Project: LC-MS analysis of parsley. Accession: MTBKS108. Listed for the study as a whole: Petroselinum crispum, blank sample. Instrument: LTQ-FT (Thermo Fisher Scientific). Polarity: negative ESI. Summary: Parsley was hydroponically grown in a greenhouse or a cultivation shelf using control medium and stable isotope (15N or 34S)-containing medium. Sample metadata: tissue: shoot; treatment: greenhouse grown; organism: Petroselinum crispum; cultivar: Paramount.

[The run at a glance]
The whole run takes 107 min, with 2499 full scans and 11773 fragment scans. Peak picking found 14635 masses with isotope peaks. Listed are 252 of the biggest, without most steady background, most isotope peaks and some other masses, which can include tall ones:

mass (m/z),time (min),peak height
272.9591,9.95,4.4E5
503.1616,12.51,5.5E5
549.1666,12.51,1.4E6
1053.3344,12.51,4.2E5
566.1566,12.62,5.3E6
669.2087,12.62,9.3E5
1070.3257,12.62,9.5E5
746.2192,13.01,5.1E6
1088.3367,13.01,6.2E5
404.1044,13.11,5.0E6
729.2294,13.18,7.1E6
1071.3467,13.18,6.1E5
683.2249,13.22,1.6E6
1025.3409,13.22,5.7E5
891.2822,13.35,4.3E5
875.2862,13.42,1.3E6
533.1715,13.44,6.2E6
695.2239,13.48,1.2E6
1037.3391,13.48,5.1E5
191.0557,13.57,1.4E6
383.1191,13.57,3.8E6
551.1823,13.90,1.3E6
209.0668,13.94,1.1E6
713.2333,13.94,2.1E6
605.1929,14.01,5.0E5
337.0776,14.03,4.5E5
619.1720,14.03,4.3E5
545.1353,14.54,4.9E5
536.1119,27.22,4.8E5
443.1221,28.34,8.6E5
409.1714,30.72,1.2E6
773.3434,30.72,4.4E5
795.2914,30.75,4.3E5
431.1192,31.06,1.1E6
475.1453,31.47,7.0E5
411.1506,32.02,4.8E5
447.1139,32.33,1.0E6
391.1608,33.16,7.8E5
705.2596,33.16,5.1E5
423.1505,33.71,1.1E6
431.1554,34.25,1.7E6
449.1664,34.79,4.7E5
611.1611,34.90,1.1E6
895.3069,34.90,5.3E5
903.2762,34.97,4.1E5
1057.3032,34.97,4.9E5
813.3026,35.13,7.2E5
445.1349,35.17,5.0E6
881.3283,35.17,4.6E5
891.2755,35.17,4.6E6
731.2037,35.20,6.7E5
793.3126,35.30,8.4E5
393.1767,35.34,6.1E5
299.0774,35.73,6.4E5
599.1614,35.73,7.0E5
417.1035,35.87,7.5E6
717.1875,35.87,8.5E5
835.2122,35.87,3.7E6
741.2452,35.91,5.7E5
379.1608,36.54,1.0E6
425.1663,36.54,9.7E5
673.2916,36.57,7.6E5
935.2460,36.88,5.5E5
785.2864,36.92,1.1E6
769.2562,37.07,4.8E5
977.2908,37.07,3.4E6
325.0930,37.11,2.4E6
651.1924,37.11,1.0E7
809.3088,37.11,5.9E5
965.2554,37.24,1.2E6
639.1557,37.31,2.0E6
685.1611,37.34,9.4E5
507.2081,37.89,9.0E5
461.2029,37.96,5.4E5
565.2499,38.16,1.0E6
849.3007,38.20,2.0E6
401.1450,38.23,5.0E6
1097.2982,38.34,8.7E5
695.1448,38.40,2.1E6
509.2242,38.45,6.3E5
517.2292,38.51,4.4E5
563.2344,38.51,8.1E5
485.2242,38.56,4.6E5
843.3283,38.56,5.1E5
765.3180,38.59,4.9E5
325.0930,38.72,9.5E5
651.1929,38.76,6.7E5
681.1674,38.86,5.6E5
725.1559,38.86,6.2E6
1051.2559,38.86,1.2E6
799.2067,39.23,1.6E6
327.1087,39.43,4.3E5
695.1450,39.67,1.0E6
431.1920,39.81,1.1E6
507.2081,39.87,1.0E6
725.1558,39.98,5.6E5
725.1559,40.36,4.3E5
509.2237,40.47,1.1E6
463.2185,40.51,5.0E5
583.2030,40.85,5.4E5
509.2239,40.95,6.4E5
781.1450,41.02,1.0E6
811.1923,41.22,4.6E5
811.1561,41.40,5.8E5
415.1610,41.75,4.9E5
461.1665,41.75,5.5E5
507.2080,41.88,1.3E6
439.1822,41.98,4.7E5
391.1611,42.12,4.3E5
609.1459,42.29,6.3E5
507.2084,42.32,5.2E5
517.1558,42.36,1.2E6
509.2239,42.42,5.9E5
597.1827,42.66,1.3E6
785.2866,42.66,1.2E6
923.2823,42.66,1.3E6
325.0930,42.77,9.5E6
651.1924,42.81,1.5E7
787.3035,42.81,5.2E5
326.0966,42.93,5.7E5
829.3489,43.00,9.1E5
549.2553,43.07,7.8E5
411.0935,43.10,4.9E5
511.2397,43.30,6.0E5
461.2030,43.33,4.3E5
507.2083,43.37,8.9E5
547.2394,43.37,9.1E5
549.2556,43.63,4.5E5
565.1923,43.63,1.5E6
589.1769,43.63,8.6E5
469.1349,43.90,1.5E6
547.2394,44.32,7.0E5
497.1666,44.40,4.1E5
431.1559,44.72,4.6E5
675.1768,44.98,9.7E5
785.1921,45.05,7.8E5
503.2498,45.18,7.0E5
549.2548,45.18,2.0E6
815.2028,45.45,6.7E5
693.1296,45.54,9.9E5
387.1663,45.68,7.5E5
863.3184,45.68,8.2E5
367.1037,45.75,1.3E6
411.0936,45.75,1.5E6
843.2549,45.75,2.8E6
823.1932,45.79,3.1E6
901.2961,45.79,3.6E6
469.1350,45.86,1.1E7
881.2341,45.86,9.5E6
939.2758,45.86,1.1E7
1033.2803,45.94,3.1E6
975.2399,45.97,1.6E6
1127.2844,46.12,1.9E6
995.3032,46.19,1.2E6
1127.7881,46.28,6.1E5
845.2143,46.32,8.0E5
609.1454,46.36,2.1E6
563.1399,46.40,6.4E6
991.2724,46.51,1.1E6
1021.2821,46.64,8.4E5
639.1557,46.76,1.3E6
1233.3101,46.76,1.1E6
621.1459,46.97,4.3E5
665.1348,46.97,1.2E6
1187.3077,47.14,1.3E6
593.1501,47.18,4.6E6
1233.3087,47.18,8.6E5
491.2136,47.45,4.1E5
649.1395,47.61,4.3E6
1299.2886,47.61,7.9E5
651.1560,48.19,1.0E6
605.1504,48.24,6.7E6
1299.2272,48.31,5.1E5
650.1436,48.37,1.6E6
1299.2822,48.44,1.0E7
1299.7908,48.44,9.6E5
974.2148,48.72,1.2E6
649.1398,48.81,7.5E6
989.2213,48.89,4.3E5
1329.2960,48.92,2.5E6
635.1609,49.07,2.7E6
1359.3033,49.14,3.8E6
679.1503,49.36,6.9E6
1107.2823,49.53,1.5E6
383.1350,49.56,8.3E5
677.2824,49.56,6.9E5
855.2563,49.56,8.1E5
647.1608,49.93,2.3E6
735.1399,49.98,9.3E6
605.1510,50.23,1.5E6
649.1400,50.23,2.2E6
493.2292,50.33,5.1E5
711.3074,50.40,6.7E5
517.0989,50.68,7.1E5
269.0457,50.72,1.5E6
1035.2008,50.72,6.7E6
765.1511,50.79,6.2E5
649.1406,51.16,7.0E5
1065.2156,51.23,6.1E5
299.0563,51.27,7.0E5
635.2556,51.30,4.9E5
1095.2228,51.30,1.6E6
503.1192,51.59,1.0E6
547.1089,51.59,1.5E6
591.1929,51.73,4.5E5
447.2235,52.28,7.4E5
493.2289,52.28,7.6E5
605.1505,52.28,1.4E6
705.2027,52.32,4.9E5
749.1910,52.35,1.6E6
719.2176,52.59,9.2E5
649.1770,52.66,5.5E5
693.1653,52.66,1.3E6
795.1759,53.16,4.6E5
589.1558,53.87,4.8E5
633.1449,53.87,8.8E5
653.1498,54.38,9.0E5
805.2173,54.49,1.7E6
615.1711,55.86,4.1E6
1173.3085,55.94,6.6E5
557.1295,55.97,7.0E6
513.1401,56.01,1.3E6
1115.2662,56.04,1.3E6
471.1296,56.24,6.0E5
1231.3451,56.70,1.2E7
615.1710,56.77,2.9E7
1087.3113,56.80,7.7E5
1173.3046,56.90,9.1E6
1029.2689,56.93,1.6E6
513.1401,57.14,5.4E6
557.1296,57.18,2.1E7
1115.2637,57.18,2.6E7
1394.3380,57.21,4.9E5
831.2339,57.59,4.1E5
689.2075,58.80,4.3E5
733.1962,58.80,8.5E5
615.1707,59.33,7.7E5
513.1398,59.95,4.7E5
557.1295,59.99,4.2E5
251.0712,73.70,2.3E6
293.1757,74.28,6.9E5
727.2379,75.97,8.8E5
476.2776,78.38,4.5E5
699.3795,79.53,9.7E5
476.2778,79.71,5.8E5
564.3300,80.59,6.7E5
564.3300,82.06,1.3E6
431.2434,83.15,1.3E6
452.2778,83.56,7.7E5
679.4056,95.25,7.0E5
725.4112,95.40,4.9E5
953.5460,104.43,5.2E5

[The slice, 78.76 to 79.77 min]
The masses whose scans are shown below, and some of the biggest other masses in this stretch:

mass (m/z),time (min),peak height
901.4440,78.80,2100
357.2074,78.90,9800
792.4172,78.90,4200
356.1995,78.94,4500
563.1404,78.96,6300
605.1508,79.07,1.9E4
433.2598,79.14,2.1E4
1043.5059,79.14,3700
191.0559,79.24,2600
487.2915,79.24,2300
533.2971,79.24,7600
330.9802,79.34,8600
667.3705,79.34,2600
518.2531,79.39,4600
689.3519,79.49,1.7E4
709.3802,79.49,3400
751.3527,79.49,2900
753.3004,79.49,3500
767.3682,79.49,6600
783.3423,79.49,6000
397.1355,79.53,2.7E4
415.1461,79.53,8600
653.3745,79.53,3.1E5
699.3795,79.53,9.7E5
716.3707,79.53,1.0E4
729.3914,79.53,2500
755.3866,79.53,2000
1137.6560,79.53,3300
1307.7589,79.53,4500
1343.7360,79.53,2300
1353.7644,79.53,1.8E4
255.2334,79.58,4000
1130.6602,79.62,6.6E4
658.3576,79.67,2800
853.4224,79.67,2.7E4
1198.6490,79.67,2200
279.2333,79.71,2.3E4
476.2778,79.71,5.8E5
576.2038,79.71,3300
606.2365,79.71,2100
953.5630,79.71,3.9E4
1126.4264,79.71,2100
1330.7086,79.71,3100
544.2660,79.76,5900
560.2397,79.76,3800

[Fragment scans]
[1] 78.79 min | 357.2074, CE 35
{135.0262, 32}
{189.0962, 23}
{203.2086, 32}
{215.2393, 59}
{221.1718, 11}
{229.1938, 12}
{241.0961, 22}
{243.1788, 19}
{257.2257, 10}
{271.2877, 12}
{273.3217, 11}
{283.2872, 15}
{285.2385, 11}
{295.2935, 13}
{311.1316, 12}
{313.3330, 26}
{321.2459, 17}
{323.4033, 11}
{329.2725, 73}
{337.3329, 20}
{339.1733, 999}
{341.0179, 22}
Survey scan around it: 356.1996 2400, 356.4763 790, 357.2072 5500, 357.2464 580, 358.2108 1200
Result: Ion formula probably C22H29O4-. This scan alone may not settle the call. Much of the strong signal is not assigned to this ion.

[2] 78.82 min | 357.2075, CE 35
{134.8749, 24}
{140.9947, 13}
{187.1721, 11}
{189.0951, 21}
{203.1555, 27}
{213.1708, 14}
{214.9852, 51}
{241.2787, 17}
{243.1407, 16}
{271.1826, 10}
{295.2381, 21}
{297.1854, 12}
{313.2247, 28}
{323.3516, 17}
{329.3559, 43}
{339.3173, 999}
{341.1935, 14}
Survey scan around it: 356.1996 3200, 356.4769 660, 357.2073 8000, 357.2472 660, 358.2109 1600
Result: Ion formula probably C22H29O4-. This scan alone may not settle the call. Much of the strong signal is not assigned to this ion.

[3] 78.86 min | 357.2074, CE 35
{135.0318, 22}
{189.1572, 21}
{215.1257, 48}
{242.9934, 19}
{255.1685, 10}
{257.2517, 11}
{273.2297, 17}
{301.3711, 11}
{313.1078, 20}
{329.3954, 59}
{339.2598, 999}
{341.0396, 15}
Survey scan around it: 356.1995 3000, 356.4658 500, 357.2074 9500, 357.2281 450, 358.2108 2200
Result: Ion formula probably C22H29O4-. This scan alone may not settle the call. Much of the strong signal is not assigned to this ion.

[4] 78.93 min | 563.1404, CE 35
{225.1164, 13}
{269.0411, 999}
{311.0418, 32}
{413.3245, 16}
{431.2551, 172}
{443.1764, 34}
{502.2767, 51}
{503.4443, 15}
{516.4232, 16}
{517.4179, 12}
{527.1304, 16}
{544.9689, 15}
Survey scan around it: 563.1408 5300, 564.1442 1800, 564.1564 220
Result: Composition C26H27O14-; not identified further. This scan alone may not settle the call.

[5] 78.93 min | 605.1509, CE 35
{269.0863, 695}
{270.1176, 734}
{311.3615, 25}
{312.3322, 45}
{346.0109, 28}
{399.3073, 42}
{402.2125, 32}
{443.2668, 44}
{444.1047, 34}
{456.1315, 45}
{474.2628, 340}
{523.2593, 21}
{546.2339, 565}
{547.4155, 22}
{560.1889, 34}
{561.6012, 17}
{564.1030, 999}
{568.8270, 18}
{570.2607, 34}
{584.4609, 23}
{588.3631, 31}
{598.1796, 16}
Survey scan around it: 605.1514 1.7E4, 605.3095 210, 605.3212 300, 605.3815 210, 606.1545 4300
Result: Ion formula probably C28H29O15-. Much of the strong signal is not assigned to this ion.

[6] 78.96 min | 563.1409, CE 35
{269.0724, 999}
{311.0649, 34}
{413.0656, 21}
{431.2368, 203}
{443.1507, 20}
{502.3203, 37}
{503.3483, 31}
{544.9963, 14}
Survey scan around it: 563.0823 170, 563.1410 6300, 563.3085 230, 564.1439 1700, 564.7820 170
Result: Composition C26H27O14-; not identified further. This scan alone may not settle the call. Much of the strong signal is not assigned to this ion.

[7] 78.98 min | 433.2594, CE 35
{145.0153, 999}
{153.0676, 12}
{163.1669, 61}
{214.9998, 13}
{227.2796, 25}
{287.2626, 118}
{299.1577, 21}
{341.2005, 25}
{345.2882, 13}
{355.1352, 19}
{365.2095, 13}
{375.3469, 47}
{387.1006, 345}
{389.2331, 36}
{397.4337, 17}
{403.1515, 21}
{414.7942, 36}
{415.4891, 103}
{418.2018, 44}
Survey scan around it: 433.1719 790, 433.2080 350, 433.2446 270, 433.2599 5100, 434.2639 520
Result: Ion formula probably C25H37O6-. This scan alone may not settle the call. Confidence 0.70.
Assigned peaks:
- 145.0153: C5H5O5-

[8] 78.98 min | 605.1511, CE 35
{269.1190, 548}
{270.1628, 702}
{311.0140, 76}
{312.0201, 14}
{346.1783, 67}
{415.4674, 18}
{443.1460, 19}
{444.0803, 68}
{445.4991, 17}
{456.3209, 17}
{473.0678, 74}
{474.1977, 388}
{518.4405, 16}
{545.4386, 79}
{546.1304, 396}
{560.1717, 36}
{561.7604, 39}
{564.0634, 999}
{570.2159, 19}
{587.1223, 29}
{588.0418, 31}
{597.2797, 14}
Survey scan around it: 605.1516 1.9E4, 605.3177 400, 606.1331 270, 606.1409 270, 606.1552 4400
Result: Ion formula probably C28H29O15-. This scan alone may not settle the call. Much of the strong signal is not assigned to this ion.

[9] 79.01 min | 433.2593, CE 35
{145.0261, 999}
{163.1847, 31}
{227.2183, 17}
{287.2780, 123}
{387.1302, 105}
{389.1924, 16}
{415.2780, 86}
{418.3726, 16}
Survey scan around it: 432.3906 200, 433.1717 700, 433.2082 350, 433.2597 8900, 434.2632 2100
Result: Ion formula probably C25H37O6-. This scan alone may not settle the call. Much of the strong signal is not assigned to this ion.

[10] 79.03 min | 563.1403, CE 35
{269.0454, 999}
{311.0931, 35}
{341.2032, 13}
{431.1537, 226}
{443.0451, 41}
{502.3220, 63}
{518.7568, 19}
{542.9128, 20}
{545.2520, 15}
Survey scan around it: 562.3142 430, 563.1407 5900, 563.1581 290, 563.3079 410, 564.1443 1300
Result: Composition C26H27O14-; not identified further. Confidence 0.93.
Assigned peaks:
- 269.0454: C15H9O5-
- 443.0451: C17H15O14-

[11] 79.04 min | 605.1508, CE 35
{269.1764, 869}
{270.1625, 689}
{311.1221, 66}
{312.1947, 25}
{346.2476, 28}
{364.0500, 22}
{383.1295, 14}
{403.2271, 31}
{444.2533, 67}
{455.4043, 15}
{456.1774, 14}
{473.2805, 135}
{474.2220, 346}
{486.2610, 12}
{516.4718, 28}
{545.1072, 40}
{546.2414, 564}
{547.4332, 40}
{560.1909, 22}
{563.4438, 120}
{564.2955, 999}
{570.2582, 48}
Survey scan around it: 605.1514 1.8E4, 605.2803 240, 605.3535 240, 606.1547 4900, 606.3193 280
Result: Ion formula probably C28H29O15-. Much of the strong signal is not assigned to this ion.

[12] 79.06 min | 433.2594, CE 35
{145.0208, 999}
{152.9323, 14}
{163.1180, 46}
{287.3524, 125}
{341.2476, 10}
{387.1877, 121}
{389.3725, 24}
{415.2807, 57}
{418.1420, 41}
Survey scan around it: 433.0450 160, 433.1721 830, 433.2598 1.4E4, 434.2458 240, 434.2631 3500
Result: Ion formula probably C25H37O6-. This scan alone may not settle the call. Much of the strong signal is not assigned to this ion.

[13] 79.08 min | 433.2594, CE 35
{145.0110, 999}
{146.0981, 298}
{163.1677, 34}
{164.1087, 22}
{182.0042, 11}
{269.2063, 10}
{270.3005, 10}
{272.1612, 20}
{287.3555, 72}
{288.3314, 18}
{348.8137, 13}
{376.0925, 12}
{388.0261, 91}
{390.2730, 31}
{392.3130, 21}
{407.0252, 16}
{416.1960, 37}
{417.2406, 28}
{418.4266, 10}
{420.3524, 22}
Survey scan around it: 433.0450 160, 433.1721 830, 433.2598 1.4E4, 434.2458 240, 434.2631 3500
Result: Ion formula probably C25H37O6-. Much of the strong signal is not assigned to this ion.

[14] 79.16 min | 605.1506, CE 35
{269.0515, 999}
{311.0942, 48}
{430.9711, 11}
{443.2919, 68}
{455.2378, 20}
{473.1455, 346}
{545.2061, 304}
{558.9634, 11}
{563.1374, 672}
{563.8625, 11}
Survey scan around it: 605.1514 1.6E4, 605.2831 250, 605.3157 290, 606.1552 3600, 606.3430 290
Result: Ion formula probably C28H29O15-. This scan alone may not settle the call. Confidence 0.79.
Assigned peaks:
- 269.0515: C8H13O10-
- 473.1455: C24H25O10-

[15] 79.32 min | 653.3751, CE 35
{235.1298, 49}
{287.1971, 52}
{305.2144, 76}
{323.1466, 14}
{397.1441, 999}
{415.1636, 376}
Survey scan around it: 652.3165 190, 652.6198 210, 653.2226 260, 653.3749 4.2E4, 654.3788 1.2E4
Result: Best formula C34H48F2N8O3 as [M-H]-; not identified further.
Assigned peaks:
- 235.1298: C15H17F2-
- 305.2144: C17H26FN4-
- 397.1441: C19H18FN6O3-
- 415.1636: C18H20FN8O3-

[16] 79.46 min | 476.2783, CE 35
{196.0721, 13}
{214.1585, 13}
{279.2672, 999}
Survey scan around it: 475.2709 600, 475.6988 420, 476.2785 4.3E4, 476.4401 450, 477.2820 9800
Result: Ion formula probably C23H43NO7P-. This scan alone may not settle the call.

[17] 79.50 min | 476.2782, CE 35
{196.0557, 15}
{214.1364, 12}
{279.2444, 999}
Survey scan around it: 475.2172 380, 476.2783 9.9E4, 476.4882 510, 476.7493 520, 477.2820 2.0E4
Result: Ion formula probably C23H43NO7P-. This scan alone may not settle the call.

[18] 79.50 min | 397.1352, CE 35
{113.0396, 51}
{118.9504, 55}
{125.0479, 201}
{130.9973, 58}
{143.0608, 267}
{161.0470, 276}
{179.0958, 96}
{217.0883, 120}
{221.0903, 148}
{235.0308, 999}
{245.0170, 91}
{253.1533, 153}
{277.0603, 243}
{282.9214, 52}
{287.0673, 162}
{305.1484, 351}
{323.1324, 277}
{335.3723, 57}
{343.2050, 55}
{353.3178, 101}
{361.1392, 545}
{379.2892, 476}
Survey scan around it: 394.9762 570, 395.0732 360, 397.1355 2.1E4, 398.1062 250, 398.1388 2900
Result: No formula scored well. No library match.

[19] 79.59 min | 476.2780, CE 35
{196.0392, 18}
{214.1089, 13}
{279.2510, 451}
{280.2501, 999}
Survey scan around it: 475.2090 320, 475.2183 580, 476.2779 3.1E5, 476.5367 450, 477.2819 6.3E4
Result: Ion formula probably C23H43NO7P-. This scan alone may not settle the call.

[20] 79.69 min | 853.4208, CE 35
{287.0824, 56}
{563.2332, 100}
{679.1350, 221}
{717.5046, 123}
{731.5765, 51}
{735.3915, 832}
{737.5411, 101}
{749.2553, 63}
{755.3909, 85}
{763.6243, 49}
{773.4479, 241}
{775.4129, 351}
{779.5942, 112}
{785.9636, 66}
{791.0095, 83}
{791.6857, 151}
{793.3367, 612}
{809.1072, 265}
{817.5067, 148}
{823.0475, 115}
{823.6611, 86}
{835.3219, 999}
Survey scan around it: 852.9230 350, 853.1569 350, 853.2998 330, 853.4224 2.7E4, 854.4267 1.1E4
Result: Ion formula probably C43H65O17-. This scan alone may not settle the call. Much of the strong signal is not assigned to this ion.

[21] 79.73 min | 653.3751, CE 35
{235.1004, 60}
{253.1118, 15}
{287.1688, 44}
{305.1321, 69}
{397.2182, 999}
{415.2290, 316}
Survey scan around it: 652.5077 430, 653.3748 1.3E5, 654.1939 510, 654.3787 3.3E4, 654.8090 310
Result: Candidate ion formulas, none certain: C25H58N4O13P- 0.31. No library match.

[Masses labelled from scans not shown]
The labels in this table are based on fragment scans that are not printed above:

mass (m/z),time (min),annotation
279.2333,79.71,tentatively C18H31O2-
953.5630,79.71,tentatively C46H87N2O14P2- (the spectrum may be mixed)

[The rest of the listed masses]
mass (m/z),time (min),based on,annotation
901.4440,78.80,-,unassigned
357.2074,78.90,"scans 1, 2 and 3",tentatively C22H29O4- (the spectrum may be mixed)
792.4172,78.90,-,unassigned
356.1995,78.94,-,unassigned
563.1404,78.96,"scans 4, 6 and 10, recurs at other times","probably C26H27O14- (perhaps background, or a peak's tail)"
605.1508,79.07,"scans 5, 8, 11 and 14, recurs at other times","tentatively C28H29O15- (the spectrum may be mixed) (perhaps background, or a peak's tail)"
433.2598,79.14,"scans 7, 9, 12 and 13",tentatively C25H37O6-
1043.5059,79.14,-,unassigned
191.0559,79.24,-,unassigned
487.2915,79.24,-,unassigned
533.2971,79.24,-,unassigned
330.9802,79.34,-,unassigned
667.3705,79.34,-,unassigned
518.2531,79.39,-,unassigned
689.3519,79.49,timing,probably [M+Cl]- of the molecule that gives 653.3745 (C34H48F2N8O3)
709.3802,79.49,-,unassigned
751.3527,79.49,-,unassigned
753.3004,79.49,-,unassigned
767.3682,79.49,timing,probably [M+CF3COO]- of the molecule that gives 653.3745 (C34H48F2N8O3)
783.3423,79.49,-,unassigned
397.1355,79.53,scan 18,unassigned
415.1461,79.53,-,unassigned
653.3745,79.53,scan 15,probably C34H48F2N8O3 [M-H]-
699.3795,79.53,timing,probably [M+HCOO]- of the molecule that gives 653.3745 (C34H48F2N8O3)
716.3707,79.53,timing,probably [M+NO3]- of the molecule that gives 653.3745 (C34H48F2N8O3)
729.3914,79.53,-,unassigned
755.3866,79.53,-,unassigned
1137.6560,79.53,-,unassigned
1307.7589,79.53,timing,probably [2M-H]- of the molecule that gives 653.3745 (C34H48F2N8O3)
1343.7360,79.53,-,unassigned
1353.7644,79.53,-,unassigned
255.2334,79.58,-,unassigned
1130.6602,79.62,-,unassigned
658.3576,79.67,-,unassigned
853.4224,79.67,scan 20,tentatively C43H65O17- (the spectrum may be mixed)
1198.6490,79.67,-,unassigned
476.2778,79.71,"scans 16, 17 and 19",tentatively C23H43NO7P-
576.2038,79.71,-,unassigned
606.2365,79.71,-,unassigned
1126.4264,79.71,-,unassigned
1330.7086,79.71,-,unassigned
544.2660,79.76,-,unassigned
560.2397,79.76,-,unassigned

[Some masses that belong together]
- At 79.53 min, 6 masses probably come from one molecule, C34H48F2N8O3: 653.3745 [M-H]-, 699.3795 [M+HCOO]-, 689.3519 [M+Cl]-, 716.3707 [M+NO3]-, 767.3682 [M+CF3COO]- and 1307.7589 [2M-H]-.